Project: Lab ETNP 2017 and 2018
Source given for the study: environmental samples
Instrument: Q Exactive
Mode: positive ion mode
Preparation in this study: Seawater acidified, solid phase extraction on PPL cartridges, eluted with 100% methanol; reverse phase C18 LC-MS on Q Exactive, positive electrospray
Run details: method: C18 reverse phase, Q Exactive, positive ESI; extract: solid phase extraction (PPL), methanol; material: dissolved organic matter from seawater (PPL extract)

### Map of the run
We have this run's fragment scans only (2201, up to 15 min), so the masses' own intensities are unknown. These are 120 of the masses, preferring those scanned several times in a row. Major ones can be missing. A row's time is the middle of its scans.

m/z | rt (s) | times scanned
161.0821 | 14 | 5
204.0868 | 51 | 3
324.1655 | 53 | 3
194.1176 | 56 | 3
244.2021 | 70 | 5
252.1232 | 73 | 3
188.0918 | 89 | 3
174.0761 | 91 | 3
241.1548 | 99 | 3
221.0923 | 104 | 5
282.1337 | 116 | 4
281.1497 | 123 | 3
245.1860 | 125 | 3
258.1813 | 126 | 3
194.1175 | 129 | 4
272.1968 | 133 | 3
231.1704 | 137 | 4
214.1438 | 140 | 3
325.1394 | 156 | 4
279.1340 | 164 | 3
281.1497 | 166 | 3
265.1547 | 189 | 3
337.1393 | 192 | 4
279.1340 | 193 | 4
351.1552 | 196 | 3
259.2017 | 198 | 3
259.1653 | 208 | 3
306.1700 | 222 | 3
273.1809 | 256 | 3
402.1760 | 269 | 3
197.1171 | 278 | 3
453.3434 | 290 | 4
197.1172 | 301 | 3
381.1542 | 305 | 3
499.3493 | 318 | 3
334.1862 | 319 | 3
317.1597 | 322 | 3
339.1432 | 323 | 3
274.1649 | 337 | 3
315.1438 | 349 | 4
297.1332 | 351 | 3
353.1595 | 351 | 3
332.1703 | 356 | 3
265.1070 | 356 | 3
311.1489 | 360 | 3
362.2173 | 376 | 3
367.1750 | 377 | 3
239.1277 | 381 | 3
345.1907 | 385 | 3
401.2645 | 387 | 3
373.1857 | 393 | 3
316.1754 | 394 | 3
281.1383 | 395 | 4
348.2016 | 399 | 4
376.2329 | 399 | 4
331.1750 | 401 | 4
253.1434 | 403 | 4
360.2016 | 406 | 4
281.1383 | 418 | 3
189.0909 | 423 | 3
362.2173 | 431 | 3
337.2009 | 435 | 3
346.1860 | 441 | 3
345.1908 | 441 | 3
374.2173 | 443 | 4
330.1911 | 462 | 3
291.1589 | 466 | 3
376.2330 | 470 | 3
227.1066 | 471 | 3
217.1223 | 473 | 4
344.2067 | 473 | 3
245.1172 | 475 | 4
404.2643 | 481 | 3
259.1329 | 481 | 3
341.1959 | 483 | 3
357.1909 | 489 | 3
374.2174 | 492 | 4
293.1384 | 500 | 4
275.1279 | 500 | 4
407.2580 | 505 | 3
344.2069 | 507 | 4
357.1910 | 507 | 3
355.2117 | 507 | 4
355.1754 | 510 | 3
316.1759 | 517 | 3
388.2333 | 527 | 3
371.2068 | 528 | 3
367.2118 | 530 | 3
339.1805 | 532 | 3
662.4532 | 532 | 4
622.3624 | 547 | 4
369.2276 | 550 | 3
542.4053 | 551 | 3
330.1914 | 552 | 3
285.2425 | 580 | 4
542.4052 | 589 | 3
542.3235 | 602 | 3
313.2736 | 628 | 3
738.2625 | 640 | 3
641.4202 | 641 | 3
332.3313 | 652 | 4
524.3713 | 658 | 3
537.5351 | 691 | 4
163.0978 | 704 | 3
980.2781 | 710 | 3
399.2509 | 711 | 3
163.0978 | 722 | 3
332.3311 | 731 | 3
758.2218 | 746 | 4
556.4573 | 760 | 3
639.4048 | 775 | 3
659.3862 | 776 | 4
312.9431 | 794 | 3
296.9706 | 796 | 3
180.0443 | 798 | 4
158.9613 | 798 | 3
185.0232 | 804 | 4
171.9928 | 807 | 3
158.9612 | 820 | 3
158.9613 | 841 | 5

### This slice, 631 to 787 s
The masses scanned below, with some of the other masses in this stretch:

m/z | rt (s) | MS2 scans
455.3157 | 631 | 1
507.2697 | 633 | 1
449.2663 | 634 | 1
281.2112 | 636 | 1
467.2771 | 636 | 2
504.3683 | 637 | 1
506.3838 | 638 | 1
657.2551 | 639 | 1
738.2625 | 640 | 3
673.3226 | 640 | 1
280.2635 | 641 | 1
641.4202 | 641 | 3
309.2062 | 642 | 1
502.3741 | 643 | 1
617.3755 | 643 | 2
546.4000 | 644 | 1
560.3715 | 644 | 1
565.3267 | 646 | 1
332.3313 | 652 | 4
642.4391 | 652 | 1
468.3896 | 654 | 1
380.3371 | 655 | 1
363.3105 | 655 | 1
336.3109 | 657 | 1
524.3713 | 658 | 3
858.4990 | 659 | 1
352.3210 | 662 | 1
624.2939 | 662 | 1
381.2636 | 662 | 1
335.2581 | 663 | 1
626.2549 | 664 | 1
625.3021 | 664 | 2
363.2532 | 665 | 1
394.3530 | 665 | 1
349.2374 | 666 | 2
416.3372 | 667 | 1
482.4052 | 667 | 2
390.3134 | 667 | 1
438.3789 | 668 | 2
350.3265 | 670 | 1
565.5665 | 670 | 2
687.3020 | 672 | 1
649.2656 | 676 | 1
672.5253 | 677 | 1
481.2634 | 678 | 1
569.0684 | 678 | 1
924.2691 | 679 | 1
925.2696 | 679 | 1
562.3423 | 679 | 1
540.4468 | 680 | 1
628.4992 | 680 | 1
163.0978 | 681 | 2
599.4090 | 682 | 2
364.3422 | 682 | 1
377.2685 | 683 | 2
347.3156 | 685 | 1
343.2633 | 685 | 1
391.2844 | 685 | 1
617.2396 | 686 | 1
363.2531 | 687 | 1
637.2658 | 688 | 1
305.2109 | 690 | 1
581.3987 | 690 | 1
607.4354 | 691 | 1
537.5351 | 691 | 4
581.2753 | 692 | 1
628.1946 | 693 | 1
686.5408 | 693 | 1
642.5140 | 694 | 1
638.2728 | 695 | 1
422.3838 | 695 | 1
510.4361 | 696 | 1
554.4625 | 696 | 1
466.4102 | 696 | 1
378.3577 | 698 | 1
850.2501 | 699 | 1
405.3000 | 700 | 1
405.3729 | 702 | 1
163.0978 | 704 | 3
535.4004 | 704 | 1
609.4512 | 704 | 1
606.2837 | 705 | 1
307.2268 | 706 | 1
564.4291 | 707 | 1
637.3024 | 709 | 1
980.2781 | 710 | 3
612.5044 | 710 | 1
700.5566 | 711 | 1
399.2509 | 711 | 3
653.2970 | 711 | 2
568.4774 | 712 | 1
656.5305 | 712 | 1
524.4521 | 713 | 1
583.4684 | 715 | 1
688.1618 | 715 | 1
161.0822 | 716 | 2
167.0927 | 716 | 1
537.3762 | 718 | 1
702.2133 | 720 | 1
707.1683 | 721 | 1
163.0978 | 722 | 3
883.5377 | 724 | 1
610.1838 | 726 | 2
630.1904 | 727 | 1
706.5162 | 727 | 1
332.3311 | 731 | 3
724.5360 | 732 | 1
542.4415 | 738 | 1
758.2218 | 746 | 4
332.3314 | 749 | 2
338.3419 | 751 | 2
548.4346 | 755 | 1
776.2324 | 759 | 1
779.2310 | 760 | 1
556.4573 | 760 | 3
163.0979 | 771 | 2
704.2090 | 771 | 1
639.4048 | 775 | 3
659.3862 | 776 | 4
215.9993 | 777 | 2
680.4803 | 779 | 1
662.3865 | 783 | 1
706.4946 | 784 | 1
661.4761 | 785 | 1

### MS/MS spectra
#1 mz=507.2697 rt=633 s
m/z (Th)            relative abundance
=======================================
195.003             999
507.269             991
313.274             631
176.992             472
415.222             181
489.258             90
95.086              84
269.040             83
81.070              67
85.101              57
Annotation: Lipid LPG 16:0 (C22H45O9P, [M+Na]+); chains and positions are not fixed.
Fragment ions:
507.269: precursor
489.258: C22H43NaO8P+ (H2O lost)
415.222: C19H37NaO6P+ (C3H8O3 lost)
313.274: C19H37O3+ (C3H8NaO6P lost)
269.040: C6H15NaO8P+
195.003: C3H9NaO6P+
176.992: C3H7NaO5P+
95.086: C7H11+
85.101: C6H13+
81.070: C6H9+

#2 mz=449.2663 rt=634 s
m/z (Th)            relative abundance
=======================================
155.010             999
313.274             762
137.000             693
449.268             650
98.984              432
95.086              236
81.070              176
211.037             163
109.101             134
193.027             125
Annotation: Ion formula probably C22H42O7P+. This ion alone may not settle the call.
Fragment ions:
449.268: precursor
313.274: C19H37O3+ (C3H5O4P lost)
211.037: C6H12O6P+
193.027: C6H10O5P+
155.010: C3H8O5P+
137.000: C3H6O4P+
109.101: C8H13+
98.984: H4O4P+
95.086: C7H11+
81.070: C6H9+

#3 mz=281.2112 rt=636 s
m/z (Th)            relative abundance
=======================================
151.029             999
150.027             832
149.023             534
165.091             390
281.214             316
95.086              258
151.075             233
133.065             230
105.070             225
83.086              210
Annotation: Ion formula probably C17H29O3+.
Fragment ions:
281.214: precursor
165.091: C10H13O2+ (C7H16O lost)
151.075: C9H11O2+ (C8H18O lost)
133.065: C9H9O+
105.070: C8H9+ (C9H20O3 lost)
95.086: C7H11+ (C10H18O3 lost)
83.086: C6H11+ (C11H18O3 lost)

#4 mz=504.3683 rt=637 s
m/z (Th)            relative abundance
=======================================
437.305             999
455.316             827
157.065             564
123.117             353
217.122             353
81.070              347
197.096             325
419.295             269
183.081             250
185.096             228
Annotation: Composition C30H50NO5+; not identified further.
Fragment ions:
455.316: C29H43O4+
437.305: C29H41O3+
419.295: C29H39O2+
217.122: C14H17O2+
197.096: C14H13O+
185.096: C13H13O+
183.081: C13H11O+
157.065: C11H9O+
123.117: C9H15+
81.070: C6H9+

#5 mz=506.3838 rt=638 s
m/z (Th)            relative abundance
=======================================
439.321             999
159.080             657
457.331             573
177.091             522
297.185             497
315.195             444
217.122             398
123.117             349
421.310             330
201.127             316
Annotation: Ion C30H52NO5+, likely [M+NH4]+ of C30H48O5; structure open.
Fragment ions:
457.331: C29H45O4+
439.321: C29H43O3+
421.310: C29H41O2+
217.122: C14H17O2+
201.127: C14H17O+
177.091: C11H13O2+
159.080: C11H11O+
123.117: C9H15+

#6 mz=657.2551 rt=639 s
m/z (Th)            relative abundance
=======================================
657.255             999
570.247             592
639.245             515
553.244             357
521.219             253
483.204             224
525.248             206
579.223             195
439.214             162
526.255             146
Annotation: Mass differences fit H2O to 639.245. Tentative formulas, best first: C35H37N4O9+ 0.40.

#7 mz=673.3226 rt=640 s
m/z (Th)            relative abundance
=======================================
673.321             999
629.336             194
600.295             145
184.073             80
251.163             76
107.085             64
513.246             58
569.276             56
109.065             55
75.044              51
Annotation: Low-mass fragments fit 109.065 C7H9O+, 107.085 C8H11+, 75.044 C3H7O2+.

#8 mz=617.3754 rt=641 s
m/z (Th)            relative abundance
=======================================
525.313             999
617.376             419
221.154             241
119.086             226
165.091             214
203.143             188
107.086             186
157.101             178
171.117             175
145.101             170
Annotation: Tentative formulas, best first: C29H53N4O10+ 0.73; C39H54O4P+ 0.25. The first would be C29H52N4O10 as [M+H]+. If C29H53N4O10+: fragment formulas: 525.313 C22H45N4O10+, 221.154 C14H21O2+, 203.143 C14H19O+, 171.117 C13H15+, 165.091 C10H13O2+, 157.101 C12H13+, 145.101 C11H13+, 119.086 C9H11+, 107.086 C8H11+.

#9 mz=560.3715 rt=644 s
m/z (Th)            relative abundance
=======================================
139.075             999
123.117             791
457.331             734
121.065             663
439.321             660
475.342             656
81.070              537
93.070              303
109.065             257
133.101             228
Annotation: Low-mass fragments fit 139.075 C8H11O2+, 133.101 C10H13+, 123.117 C9H15+, 121.065 C8H9O+, 109.065 C7H9O+, 93.070 C7H9+, 81.070 C6H9+. Tentative formulas, best first: C29H55NO7P+ 0.48.

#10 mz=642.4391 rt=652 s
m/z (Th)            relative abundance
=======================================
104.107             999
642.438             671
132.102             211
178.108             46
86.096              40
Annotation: Ion formula probably C38H60NO7+.
Possible structures for C38H59NO7 [M+H]+ (probability):
CCC=CCC=CCC=CCC=CCC=CCC=CCC=CCC=CCCC(=O)OCC(O)COC(OCC[N+](C)(C)C)C(=O)[O-] (in silico) (0.14)
none of these (0.86)
Fragment ions:
642.438: precursor
178.108: C7H16NO4+
132.102: C6H14NO2+
104.107: C5H14NO+
86.096: C5H12N+

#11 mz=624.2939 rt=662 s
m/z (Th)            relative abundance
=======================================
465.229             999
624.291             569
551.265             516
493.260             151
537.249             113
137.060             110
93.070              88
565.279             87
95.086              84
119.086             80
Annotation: Low-mass fragments fit 137.060 C8H9O2+, 119.086 C9H11+, 95.086 C7H11+, 93.070 C7H9+. Tentative formulas, best first: C31H47NO10P+ 0.45.

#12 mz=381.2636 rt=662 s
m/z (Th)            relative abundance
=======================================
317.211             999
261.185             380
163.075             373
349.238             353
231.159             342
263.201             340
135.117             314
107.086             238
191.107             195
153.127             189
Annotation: Ion C22H37O5+, likely [M+H]+ of C22H36O5; structure open.
Fragment ions:
349.238: C21H33O4+ (CH4O lost)
317.211: C20H29O3+
263.201: C17H27O2+ (C5H10O3 lost)
261.185: C17H25O2+ (C5H12O3 lost)
231.159: C12H23O4+ (C10H14O lost)
191.107: C12H15O2+ (C10H22O3 lost)
163.075: C10H11O2+
153.127: C10H17O+
135.117: C10H15+
107.086: C8H11+

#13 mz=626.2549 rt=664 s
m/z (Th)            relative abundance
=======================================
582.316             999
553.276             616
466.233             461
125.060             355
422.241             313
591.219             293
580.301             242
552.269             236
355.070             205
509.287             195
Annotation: Likely siloxane background ion. A better scan would help confirm this.

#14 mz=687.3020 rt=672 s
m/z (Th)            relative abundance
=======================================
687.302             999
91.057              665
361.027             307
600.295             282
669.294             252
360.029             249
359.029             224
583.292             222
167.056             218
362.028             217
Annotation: Ion C37H43N4O9+, likely [M+H]+ of C37H42N4O9; structure open. A better scan would help confirm this.
Fragment ions:
687.302: precursor
669.294: C37H41N4O8+ (H2O lost)
600.295: C36H42NO7+ (CHN3O2 lost)

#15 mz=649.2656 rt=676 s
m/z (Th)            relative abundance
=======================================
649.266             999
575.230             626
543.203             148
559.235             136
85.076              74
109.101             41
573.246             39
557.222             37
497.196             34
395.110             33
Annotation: Ion formula probably C37H37N4O7+.
Fragment ions:
649.266: precursor
575.230: C34H31N4O5+ (C3H6O2 lost)
559.235: C34H31N4O4+ (C3H6O3 lost)
543.203: C33H27N4O4+ (C4H10O3 lost)
497.196: C31H29O6+ (C6H8N4O lost)
109.101: C8H13+
85.076: C4H9N2+

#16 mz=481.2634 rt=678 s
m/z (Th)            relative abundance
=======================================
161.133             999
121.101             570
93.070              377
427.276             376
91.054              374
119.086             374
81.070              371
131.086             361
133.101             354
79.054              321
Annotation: Tentative formulas, best first: C22H41O11+ 0.70; C20H42NaO11+ 0.10. The first would be C22H40O11 as [M+H]+. If C22H41O11+: assigned product ions: 161.133 C12H17+, 133.101 C10H13+, 131.086 C10H11+, 121.101 C9H13+, 119.086 C9H11+, 93.070 C7H9+, 91.054 C7H7+, 81.070 C6H9+, 79.054 C6H7+.

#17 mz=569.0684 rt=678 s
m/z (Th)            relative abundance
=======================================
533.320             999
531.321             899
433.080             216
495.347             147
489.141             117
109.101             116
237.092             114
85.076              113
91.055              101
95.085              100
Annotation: Ion formula probably C29H31Br2O2+. A better scan would help confirm this. Much of the strong signal is not assigned to this ion.

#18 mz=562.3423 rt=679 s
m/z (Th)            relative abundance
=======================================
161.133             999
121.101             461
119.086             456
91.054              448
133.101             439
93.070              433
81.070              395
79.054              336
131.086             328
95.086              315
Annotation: Low-mass fragments fit 161.133 C12H17+, 133.101 C10H13+, 131.086 C10H11+, 121.101 C9H13+, 119.086 C9H11+, 95.086 C7H11+, 93.070 C7H9+, 91.054 C7H7+, 81.070 C6H9+, 79.054 C6H7+. Commonly read as 91.054 (benzyl or tropylium), though other structures fit. Tentative formulas, best first: C24H52NO13+ 0.11; C37H44N3O2+ 0.10.

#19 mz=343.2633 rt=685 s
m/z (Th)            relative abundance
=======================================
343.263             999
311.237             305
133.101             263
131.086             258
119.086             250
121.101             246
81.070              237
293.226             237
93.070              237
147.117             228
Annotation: Composition C23H35O2+; not identified further. Likely class: Fatty Acyls.
Fragment ions:
343.263: precursor
311.237: C22H31O+ (CH4O lost)
293.226: C22H29+
147.117: C11H15+ (C12H20O2 lost)
133.101: C10H13+
131.086: C10H11+
121.101: C9H13+
119.086: C9H11+
93.070: C7H9+
81.070: C6H9+

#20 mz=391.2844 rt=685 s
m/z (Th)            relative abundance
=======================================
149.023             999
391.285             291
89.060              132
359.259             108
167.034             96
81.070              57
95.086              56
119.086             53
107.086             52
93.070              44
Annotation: Composition C24H39O4+; not identified further.
Fragment ions:
391.285: precursor
359.259: C23H35O3+ (CH4O lost)
167.034: C8H7O4+
149.023: C8H5O3+
119.086: C9H11+
107.086: C8H11+
95.086: C7H11+
93.070: C7H9+
81.070: C6H9+

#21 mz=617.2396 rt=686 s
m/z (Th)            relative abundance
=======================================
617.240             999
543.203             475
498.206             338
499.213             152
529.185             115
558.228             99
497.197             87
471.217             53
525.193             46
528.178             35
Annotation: Ion formula probably C36H33N4O6+.
Possible structures for C36H32N4O6 [M+H]+ (probability):
C=CC1=C(C)C2=NC1=CC1=NC(=CC3=NC4=C(C5=NC(=C2)C(C)=C5C=CC(=O)OC)C(O)(C(=O)OC)C(=O)C4=C3C)C(CC)=C1C (in silico) (0.07)
C=CC1=C(C)c2cc3[nH]c(cc4nc(c5c6[nH]c(cc1n2)c(CC)c6C(=O)C5(O)C(=O)OC)C(C=CC(=O)O)=C4C)c(C)c3C=C (in silico) (0.03)
none of these (0.90)
Fragment ions:
617.240: precursor
543.203: C33H27N4O4+ (C3H6O2 lost)
525.193: C33H25N4O3+ (C3H8O3 lost)
499.213: C32H27N4O2+ (C4H6O4 lost)
498.206: C34H28NO3+ (C2H5N3O3 lost)

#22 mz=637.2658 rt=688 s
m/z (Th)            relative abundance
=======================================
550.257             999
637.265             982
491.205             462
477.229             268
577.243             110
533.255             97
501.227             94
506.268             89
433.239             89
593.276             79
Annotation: Ion formula probably C36H37N4O7+. This ion alone may not settle the call.
Fragment ions:
637.265: precursor
593.276: C35H37N4O5+ (CO2 lost)
433.239: C29H29N4+

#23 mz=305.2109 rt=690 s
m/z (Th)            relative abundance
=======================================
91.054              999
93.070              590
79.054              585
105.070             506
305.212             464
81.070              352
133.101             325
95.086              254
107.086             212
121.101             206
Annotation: Composition C19H29O3+; not identified further.
Fragment ions:
305.212: precursor
133.101: C10H13+ (C9H16O3 lost)
121.101: C9H13+ (C10H16O3 lost)
107.086: C8H11+ (C11H18O3 lost)
105.070: C8H9+
95.086: C7H11+
93.070: C7H9+
91.054: C7H7+
81.070: C6H9+
79.054: C6H7+

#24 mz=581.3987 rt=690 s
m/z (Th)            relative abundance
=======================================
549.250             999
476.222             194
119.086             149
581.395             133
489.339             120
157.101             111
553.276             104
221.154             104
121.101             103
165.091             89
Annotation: Ion formula probably C40H53O3+. This spectrum alone may not be enough to confirm it.

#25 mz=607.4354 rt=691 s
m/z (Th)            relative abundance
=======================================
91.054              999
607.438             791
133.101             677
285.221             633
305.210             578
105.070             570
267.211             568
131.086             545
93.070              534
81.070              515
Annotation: Ion formula probably C39H59O5+.
Fragment ions:
607.438: precursor
305.210: C19H29O3+
285.221: C20H29O+
267.211: C20H27+
133.101: C10H13+
131.086: C10H11+
105.070: C8H9+
93.070: C7H9+
91.054: C7H7+
81.070: C6H9+

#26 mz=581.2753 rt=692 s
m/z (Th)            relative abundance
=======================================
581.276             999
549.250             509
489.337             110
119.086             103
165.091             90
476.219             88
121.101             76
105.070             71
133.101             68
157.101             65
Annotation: Ion C34H37N4O5+, likely [M+H]+ of C34H36N4O5; structure open.
Possible structures for C34H36N4O5 [M+H]+ (probability):
C=CC1=C(C)c2cc3nc(c4c5[nH]c(cc6[nH]c(cc1n2)C(C)C6CC)c(C)c5C(=O)OC4=O)C(CCC(=O)OC)C3C (0.27)
none of these (0.73)
Fragment ions:
581.276: precursor
549.250: C33H33N4O4+ (CH4O lost)
476.219: C27H30N3O5+ (C7H7N lost)
165.091: C10H13O2+
157.101: C12H13+
133.101: C10H13+
121.101: C9H13+
119.086: C9H11+
105.070: C8H9+

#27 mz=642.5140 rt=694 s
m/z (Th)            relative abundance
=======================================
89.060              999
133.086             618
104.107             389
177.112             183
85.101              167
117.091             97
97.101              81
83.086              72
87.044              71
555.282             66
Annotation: Composition C33H72NO10+; not identified further. Likely class: Organooxygen compounds.
Fragment ions:
177.112: C8H17O4+
133.086: C6H13O3+
117.091: C6H13O2+
97.101: C7H13+
89.060: C4H9O2+
87.044: C4H7O2+
85.101: C6H13+
83.086: C6H11+

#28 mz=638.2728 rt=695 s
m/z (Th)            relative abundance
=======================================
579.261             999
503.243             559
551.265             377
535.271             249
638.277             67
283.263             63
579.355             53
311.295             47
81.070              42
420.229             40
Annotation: Tentative formulas, best first: C36H41NNaO8+ 0.14.

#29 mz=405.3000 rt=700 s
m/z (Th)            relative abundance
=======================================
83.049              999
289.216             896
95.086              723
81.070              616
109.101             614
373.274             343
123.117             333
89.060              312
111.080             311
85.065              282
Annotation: Ion C25H41O4+, likely [M+H]+ of C25H40O4; structure open.
Fragment ions:
373.274: C24H37O3+ (CH4O lost)
289.216: C19H29O2+ (C6H12O2 lost)
123.117: C9H15+
111.080: C7H11O+
109.101: C8H13+
95.086: C7H11+
85.065: C5H9O+
83.049: C5H7O+
81.070: C6H9+

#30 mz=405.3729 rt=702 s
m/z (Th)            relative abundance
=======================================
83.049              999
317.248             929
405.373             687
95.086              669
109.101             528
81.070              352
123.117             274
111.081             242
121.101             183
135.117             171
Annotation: Ion formula probably C27H49O2+.
Fragment ions:
405.373: precursor
135.117: C10H15+
123.117: C9H15+
121.101: C9H13+
111.081: C7H11O+
109.101: C8H13+
95.086: C7H11+
83.049: C5H7O+
81.070: C6H9+

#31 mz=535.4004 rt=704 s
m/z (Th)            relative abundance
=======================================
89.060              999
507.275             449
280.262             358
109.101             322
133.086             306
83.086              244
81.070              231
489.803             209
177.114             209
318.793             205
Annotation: Low-mass fragments fit 133.086 C6H13O3+, 109.101 C8H13+, 89.060 C4H9O2+, 83.086 C6H11+, 81.070 C6H9+. Commonly read as 133.086 (polyethylene glycol unit), 89.060 (polyethylene glycol unit), though other structures fit.

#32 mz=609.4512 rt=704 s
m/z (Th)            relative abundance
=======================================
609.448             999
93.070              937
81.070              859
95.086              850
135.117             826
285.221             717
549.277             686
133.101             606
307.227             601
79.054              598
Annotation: Composition C39H61O5+; not identified further.
Fragment ions:
609.448: precursor
307.227: C19H31O3+
285.221: C20H29O+
135.117: C10H15+
133.101: C10H13+
95.086: C7H11+
93.070: C7H9+
81.070: C6H9+
79.054: C6H7+

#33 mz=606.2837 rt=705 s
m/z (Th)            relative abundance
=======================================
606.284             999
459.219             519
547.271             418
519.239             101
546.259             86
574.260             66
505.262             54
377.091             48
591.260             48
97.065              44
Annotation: Low-mass fragments fit 97.065 C6H9O+.

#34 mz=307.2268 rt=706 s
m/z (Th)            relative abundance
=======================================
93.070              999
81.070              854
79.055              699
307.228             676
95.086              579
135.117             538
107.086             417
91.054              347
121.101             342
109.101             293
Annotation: Composition C19H31O3+; not identified further.
Fragment ions:
307.228: precursor
135.117: C10H15+ (C9H16O3 lost)
121.101: C9H13+ (C10H18O3 lost)
109.101: C8H13+ (C11H18O3 lost)
107.086: C8H11+
95.086: C7H11+
93.070: C7H9+
91.054: C7H7+
81.070: C6H9+
79.055: C6H7+

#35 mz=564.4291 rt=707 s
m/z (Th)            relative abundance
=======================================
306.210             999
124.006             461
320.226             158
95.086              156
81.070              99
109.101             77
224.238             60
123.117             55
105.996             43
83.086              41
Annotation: Ion C30H62NO6S+, likely [M+H]+ of C30H61NO6S; structure open. Likely class: Fatty Acyls.
Possible structures for C30H61NO6S [M+H]+ (probability):
CCCCCCCCCCCCCC(O)C(=O)NC(CS(=O)(=O)O)C(O)CCCCCCCCCCCC (0.13)
none of these (0.87)
Fragment ions:
320.226: C16H34NO3S+
306.210: C15H32NO3S+
224.238: C15H30N+
124.006: C2H6NO3S+
123.117: C9H15+
109.101: C8H13+
105.996: C2H4NO2S+
95.086: C7H11+
83.086: C6H11+
81.070: C6H9+

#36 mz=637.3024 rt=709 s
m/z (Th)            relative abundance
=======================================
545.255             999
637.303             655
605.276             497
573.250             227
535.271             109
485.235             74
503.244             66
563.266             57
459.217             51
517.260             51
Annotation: Ion C37H41N4O6+, likely [M+H]+ of C37H40N4O6; structure open. Likely class: Tetrapyrroles and derivatives.
Possible structures for C37H40N4O6 [M+H]+ (probability):
C=Cc1c(C)c2cc3nc(c(CC(=O)OC)c4nc(cc5[nH]c(cc1[nH]2)c(C)c5CC)C(C)=C4C(=O)OC)C(=CCC(=O)OC)C3C (0.26)
C=Cc1c(C)c2cc3nc(c(CCC(=O)OC)c4nc(cc5[nH]c(cc1[nH]2)c(C)c5CC)C(C)=C4C(=O)OC)C(CCC(=O)O)=C3C (0.03)
none of these (0.71)
Fragment ions:
637.303: precursor
605.276: C36H37N4O5+ (CH4O lost)
573.250: C35H33N4O4+
563.266: C34H35N4O4+ (C3H6O2 lost)
545.255: C34H33N4O3+ (C3H8O3 lost)
535.271: C33H35N4O3+ (C4H6O3 lost)
485.235: C32H29N4O+ (C5H12O5 lost)
459.217: C29H31O5+ (C8H10N4O lost)

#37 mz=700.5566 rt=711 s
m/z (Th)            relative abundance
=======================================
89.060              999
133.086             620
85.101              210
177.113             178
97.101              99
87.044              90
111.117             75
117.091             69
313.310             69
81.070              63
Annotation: Ion C36H78NO11+, likely [M+NH4]+ of C36H74O11; structure open. Likely class: Organooxygen compounds.
Possible structures for C36H74O11 [M+NH4]+ (probability):
CCCCCCCCCCCCCCCCOCCOCCOCCOCCOCCOCCOCCOCCOCCOCCO (0.50)
none of these (0.50)
Fragment ions:
313.310: C20H41O2+
177.113: C8H17O4+
133.086: C6H13O3+
117.091: C6H13O2+
111.117: C8H15+
97.101: C7H13+
89.060: C4H9O2+
87.044: C4H7O2+
85.101: C6H13+
81.070: C6H9+

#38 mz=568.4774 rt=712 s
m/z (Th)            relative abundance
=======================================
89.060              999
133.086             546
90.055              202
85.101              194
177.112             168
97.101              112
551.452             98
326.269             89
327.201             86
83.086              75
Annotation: Composition C30H66NO8+; not identified further. Likely class: Organooxygen compounds.
Fragment ions:
551.452: C30H63O8+ (NH3 lost)
327.201: C14H31O8+
97.101: C7H13+
85.101: C6H13+
83.086: C6H11+

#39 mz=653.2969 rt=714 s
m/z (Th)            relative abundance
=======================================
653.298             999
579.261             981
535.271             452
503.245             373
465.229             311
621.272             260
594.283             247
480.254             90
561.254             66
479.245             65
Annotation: Ion C37H41N4O7+, likely [M+H]+ of C37H40N4O7; structure open. Likely class: Tetrapyrroles and derivatives.
Possible structures for C37H40N4O7 [M+H]+ (probability):
C=Cc1c(C)c2cc3nc(c4c5nc(cc6[nH]c(cc1[nH]2)c(C)c6CC)C(C)=C5C(=O)OC4(OC)C(=O)OC)C(CCC(=O)OC)C3C (0.30)
C=Cc1c2[nH]c(c1C)C=C1N=C(C(=C(O)C(=O)OC)C3=NC(=CC4=NC(=C2)C(C)=C4CC)C(C)=C3C(=O)OC)C(CCC(=O)OC)C1C (0.24)
CCC1=C(C=O)c2cc3[nH]c(cc4nc(c5c6[nH]c(cc1n2)c(C)c6C(=O)C5(OC)C(=O)OC)C(CCC(=O)OC)C4C)c(C)c3CC (in silico) (0.03)
none of these (0.43)
Fragment ions:
653.298: precursor
621.272: C36H37N4O6+ (CH4O lost)
594.283: C35H38N4O5+•
579.261: C34H35N4O5+ (C3H6O2 lost)
503.245: C32H31N4O2+ (C5H10O5 lost)
480.254: C32H34NO3+ (C5H7N3O4 lost)
479.245: C30H31N4O2+ (C7H10O5 lost)
465.229: C29H29N4O2+ (C8H12O5 lost)

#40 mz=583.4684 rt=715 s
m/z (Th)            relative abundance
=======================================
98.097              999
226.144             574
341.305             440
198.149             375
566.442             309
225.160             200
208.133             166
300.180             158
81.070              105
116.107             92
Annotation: Ion formula probably C33H63N2O6+.
Fragment ions:
566.442: C33H60NO6+ (NH3 lost)
341.305: C21H41O3+
300.180: C15H26NO5+
226.144: C12H20NO3+
225.160: C12H21N2O2+
208.133: C12H18NO2+
198.149: C11H20NO2+
116.107: C6H14NO+
98.097: C6H12N+
81.070: C6H9+

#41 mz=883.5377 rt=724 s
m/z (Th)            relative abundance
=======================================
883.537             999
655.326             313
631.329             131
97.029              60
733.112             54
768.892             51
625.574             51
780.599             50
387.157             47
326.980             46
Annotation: Ion C55H71N4O6+, likely [M+H]+ of C55H70N4O6; structure open. Likely class: Tetrapyrroles and derivatives. A better scan would help confirm this.
Possible structures for C55H70N4O6 [M+H]+ (probability):
pheophytin b, C=CC1=C(C)C2=CC3=NC(=C4C5=NC(=CC6=NC(=CC1=N2)C(C=O)=C6CC)C(C)=C5C(=O)C4C(=O)OC)C(CCC(=O)OCC=C(C)CCCC(C)CCCC(C)CCCC(C)C)C3C (0.23)
none of these (0.77)
Fragment ions:
883.537: precursor
655.326: C41H43N4O4+
631.329: C39H43N4O4+
387.157: C23H21N3O3+•
97.029: C5H5O2+

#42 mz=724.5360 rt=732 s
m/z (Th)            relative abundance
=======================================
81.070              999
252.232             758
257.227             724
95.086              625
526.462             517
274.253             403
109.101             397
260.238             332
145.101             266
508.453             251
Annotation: Likely the lipid HexCer 35:4;O3 (C41H73NO9, [M+H]+).
Fragment ions:
526.462: C35H60NO2+ (C6H14O7 lost)
274.253: C19H32N+
260.238: C18H30N+
257.227: C19H29+
252.232: C16H30NO+
145.101: C11H13+
109.101: C8H13+
95.086: C7H11+
81.070: C6H9+

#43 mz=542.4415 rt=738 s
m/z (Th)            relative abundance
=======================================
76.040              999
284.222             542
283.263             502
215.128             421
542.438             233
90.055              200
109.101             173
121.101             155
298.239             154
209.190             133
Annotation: Composition C31H60NO6+; not identified further. Likely class: Carboxylic acids and derivatives.
Fragment ions:
542.438: precursor
284.222: C16H30NO3+
283.263: C18H35O2+
215.128: C11H19O4+
209.190: C14H25O+
121.101: C9H13+
109.101: C8H13+
90.055: C3H8NO2+
76.040: C2H6NO2+

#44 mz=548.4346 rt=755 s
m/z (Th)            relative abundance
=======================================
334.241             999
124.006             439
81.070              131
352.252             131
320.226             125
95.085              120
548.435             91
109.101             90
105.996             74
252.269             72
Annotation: Composition C30H62NO5S+; not identified further. Likely class: Fatty Acyls.
Fragment ions:
548.435: precursor
352.252: C17H38NO4S+ (C13H24O lost)
334.241: C17H36NO3S+
320.226: C16H34NO3S+
252.269: C17H34N+
124.006: C2H6NO3S+
109.101: C8H13+
105.996: C2H4NO2S+
95.085: C7H11+
81.070: C6H9+

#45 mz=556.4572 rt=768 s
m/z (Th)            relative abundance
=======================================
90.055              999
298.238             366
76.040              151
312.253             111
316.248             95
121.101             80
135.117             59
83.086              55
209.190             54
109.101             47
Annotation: Composition C32H62NO6+; not identified further. Likely class: Carboxylic acids and derivatives.
Fragment ions:
316.248: C17H34NO4+
312.253: C18H34NO3+
298.238: C17H32NO3+
209.190: C14H25O+
135.117: C10H15+
121.101: C9H13+
109.101: C8H13+
90.055: C3H8NO2+
83.086: C6H11+
76.040: C2H6NO2+

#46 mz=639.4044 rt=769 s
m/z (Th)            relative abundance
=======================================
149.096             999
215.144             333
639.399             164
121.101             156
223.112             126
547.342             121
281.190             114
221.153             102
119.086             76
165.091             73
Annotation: Ion formula probably C42H55O5+.
Fragment ions:
639.399: precursor
547.342: C35H47O5+ (C7H8 lost)
281.190: C20H25O+
223.112: C16H15O+
221.153: C14H21O2+
215.144: C15H19O+
165.091: C10H13O2+
149.096: C10H13O+
121.101: C9H13+
119.086: C9H11+

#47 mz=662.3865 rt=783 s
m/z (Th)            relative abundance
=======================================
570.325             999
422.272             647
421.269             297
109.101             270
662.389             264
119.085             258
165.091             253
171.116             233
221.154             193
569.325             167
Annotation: Low-mass fragments fit 165.091 C10H13O2+, 119.085 C9H11+, 109.101 C8H13+.

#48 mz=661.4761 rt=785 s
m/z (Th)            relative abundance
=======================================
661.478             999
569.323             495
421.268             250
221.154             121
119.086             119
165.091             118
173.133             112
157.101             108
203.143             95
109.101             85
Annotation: Low-mass fragments fit 173.133 C13H17+, 165.091 C10H13O2+, 157.101 C12H13+, 119.086 C9H11+, 109.101 C8H13+.

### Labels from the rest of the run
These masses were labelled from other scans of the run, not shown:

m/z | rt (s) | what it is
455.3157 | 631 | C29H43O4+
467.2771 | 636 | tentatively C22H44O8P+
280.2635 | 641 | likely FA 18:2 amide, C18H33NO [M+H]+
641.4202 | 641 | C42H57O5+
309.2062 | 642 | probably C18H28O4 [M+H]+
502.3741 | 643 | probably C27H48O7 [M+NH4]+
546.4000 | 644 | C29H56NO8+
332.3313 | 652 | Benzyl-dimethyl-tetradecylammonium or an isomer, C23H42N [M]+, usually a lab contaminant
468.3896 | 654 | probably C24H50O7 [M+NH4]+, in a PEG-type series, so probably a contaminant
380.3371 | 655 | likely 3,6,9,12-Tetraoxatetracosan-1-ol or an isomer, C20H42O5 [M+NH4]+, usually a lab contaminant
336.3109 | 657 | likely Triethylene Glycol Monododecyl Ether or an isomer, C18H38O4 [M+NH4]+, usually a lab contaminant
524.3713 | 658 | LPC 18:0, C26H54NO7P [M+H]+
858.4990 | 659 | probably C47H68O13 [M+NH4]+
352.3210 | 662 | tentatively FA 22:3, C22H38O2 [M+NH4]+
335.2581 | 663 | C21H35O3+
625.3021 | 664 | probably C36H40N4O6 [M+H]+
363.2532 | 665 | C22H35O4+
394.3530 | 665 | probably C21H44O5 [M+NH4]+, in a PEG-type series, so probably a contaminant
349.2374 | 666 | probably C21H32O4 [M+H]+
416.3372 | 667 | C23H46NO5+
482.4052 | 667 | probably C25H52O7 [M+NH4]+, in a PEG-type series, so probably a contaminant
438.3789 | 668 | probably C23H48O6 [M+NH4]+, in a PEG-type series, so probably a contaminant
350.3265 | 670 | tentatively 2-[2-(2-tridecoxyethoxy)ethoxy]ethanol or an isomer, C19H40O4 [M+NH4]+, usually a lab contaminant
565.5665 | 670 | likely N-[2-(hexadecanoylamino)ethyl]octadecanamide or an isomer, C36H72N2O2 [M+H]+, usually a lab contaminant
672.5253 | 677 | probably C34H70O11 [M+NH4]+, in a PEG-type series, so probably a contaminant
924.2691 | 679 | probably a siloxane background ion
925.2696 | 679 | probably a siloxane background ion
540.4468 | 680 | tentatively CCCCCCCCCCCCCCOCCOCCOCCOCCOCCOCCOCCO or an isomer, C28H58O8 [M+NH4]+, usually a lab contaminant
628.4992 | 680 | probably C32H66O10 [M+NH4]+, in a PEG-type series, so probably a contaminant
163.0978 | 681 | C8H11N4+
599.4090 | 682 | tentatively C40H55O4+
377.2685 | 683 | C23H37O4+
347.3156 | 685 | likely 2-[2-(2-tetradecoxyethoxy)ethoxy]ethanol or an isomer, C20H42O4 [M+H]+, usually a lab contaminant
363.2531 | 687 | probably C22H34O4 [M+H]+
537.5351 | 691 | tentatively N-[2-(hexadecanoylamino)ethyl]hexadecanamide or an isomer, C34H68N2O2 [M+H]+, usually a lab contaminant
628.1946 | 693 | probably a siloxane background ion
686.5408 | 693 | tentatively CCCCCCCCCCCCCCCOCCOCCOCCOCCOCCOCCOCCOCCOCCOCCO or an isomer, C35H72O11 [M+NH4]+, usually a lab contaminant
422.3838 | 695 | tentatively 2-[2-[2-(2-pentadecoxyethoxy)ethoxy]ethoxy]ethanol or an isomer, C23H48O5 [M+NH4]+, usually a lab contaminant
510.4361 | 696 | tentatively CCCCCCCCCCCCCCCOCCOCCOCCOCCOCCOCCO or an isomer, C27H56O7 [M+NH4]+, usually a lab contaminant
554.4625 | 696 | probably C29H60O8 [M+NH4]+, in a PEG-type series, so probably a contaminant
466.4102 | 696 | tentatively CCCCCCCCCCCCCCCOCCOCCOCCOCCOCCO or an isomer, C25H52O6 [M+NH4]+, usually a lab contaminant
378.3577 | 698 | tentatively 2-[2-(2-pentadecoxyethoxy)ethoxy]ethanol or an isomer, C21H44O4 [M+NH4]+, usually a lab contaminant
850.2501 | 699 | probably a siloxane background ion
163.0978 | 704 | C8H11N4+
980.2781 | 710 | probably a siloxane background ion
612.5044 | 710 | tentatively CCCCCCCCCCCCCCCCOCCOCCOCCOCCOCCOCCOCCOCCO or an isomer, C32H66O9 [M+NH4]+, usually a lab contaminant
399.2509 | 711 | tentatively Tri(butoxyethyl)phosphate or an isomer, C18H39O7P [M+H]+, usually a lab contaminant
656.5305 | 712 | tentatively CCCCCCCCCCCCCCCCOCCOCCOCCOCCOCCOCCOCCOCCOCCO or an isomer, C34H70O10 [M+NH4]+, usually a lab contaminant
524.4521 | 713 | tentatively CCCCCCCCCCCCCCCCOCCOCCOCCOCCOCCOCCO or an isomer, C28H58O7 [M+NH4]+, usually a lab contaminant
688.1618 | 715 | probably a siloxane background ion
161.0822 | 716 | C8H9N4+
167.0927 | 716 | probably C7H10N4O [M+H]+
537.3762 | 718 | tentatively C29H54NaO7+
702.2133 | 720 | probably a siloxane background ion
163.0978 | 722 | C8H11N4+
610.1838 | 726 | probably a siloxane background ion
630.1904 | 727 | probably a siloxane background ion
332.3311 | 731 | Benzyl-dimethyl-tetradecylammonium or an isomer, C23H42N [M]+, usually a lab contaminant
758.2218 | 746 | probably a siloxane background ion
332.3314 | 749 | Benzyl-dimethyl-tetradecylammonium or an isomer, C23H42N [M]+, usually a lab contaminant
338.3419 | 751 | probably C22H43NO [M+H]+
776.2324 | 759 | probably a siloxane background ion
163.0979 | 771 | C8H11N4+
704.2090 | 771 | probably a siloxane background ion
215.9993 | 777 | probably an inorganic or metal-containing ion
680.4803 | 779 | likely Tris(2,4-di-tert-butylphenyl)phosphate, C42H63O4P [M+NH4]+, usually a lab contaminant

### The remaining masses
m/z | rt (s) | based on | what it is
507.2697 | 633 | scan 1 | LPG 16:0, C22H45O9P [M+Na]+
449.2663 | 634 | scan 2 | tentatively C22H42O7P+
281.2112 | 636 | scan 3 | tentatively C17H29O3+
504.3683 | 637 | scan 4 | C30H50NO5+
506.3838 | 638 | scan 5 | probably C30H48O5 [M+NH4]+
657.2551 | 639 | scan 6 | unknown
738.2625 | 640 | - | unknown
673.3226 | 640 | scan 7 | unknown
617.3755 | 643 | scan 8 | unknown
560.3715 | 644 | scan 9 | unknown
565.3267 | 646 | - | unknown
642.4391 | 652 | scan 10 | tentatively C38H60NO7+
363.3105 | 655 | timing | probably [M+H]+ of the molecule that gives 380.3371 (likely 3,6,9,12-Tetraoxatetracosan-1-ol or an isomer), usually a lab contaminant
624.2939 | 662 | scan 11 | unknown
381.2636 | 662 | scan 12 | probably C22H36O5 [M+H]+
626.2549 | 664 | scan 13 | probably a siloxane background ion
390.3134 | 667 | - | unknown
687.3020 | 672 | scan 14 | probably C37H42N4O9 [M+H]+
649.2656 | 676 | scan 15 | tentatively C37H37N4O7+
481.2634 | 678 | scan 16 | unknown
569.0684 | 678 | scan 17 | tentatively C29H31Br2O2+ (the spectrum may be mixed)
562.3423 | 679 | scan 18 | unknown
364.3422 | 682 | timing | probably [M+NH4]+ of the molecule that gives 347.3156 (likely 2-[2-(2-tetradecoxyethoxy)ethoxy]ethanol or an isomer), usually a lab contaminant
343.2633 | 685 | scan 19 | C23H35O2+
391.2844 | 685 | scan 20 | C24H39O4+
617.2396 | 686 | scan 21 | tentatively C36H33N4O6+
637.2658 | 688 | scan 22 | tentatively C36H37N4O7+
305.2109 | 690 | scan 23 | C19H29O3+
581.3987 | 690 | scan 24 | tentatively C40H53O3+
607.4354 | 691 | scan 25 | tentatively C39H59O5+
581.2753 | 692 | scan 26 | probably C34H36N4O5 [M+H]+
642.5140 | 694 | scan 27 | C33H72NO10+
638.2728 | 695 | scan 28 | unknown
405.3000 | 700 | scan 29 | probably C25H40O4 [M+H]+
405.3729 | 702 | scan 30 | tentatively C27H49O2+
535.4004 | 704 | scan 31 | unknown
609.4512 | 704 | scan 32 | C39H61O5+
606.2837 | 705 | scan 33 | unknown
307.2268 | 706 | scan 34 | C19H31O3+
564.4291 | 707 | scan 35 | probably C30H61NO6S [M+H]+
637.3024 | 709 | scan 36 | probably C37H40N4O6 [M+H]+
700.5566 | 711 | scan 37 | probably C36H74O11 [M+NH4]+, in a PEG-type series, so probably a contaminant
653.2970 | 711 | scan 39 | probably C37H40N4O7 [M+H]+
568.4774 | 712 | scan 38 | C30H66NO8+, in a PEG-type series, so probably a contaminant
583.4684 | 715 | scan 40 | tentatively C33H63N2O6+
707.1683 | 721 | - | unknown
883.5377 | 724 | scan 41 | probably C55H70N4O6 [M+H]+
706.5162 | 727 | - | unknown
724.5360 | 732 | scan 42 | likely HexCer 35:4;O3, C41H73NO9 [M+H]+
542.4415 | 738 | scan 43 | C31H60NO6+
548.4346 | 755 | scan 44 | C30H62NO5S+
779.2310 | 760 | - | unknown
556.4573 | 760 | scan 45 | C32H62NO6+
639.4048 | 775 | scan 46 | tentatively C42H55O5+
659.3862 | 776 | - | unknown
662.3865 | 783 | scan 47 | unknown
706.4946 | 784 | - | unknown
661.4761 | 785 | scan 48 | unknown

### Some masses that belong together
- At 655 s, 2 masses probably come from one molecule, likely 3,6,9,12-Tetraoxatetracosan-1-ol or an isomer (C20H42O5), usually a lab contaminant: 380.3371 [M+NH4]+ and 363.3105 [M+H]+.
- At 685 s, 2 masses probably come from one molecule, likely 2-[2-(2-tetradecoxyethoxy)ethoxy]ethanol or an isomer (C20H42O4), usually a lab contaminant: 347.3156 [M+H]+ and 364.3422 [M+NH4]+.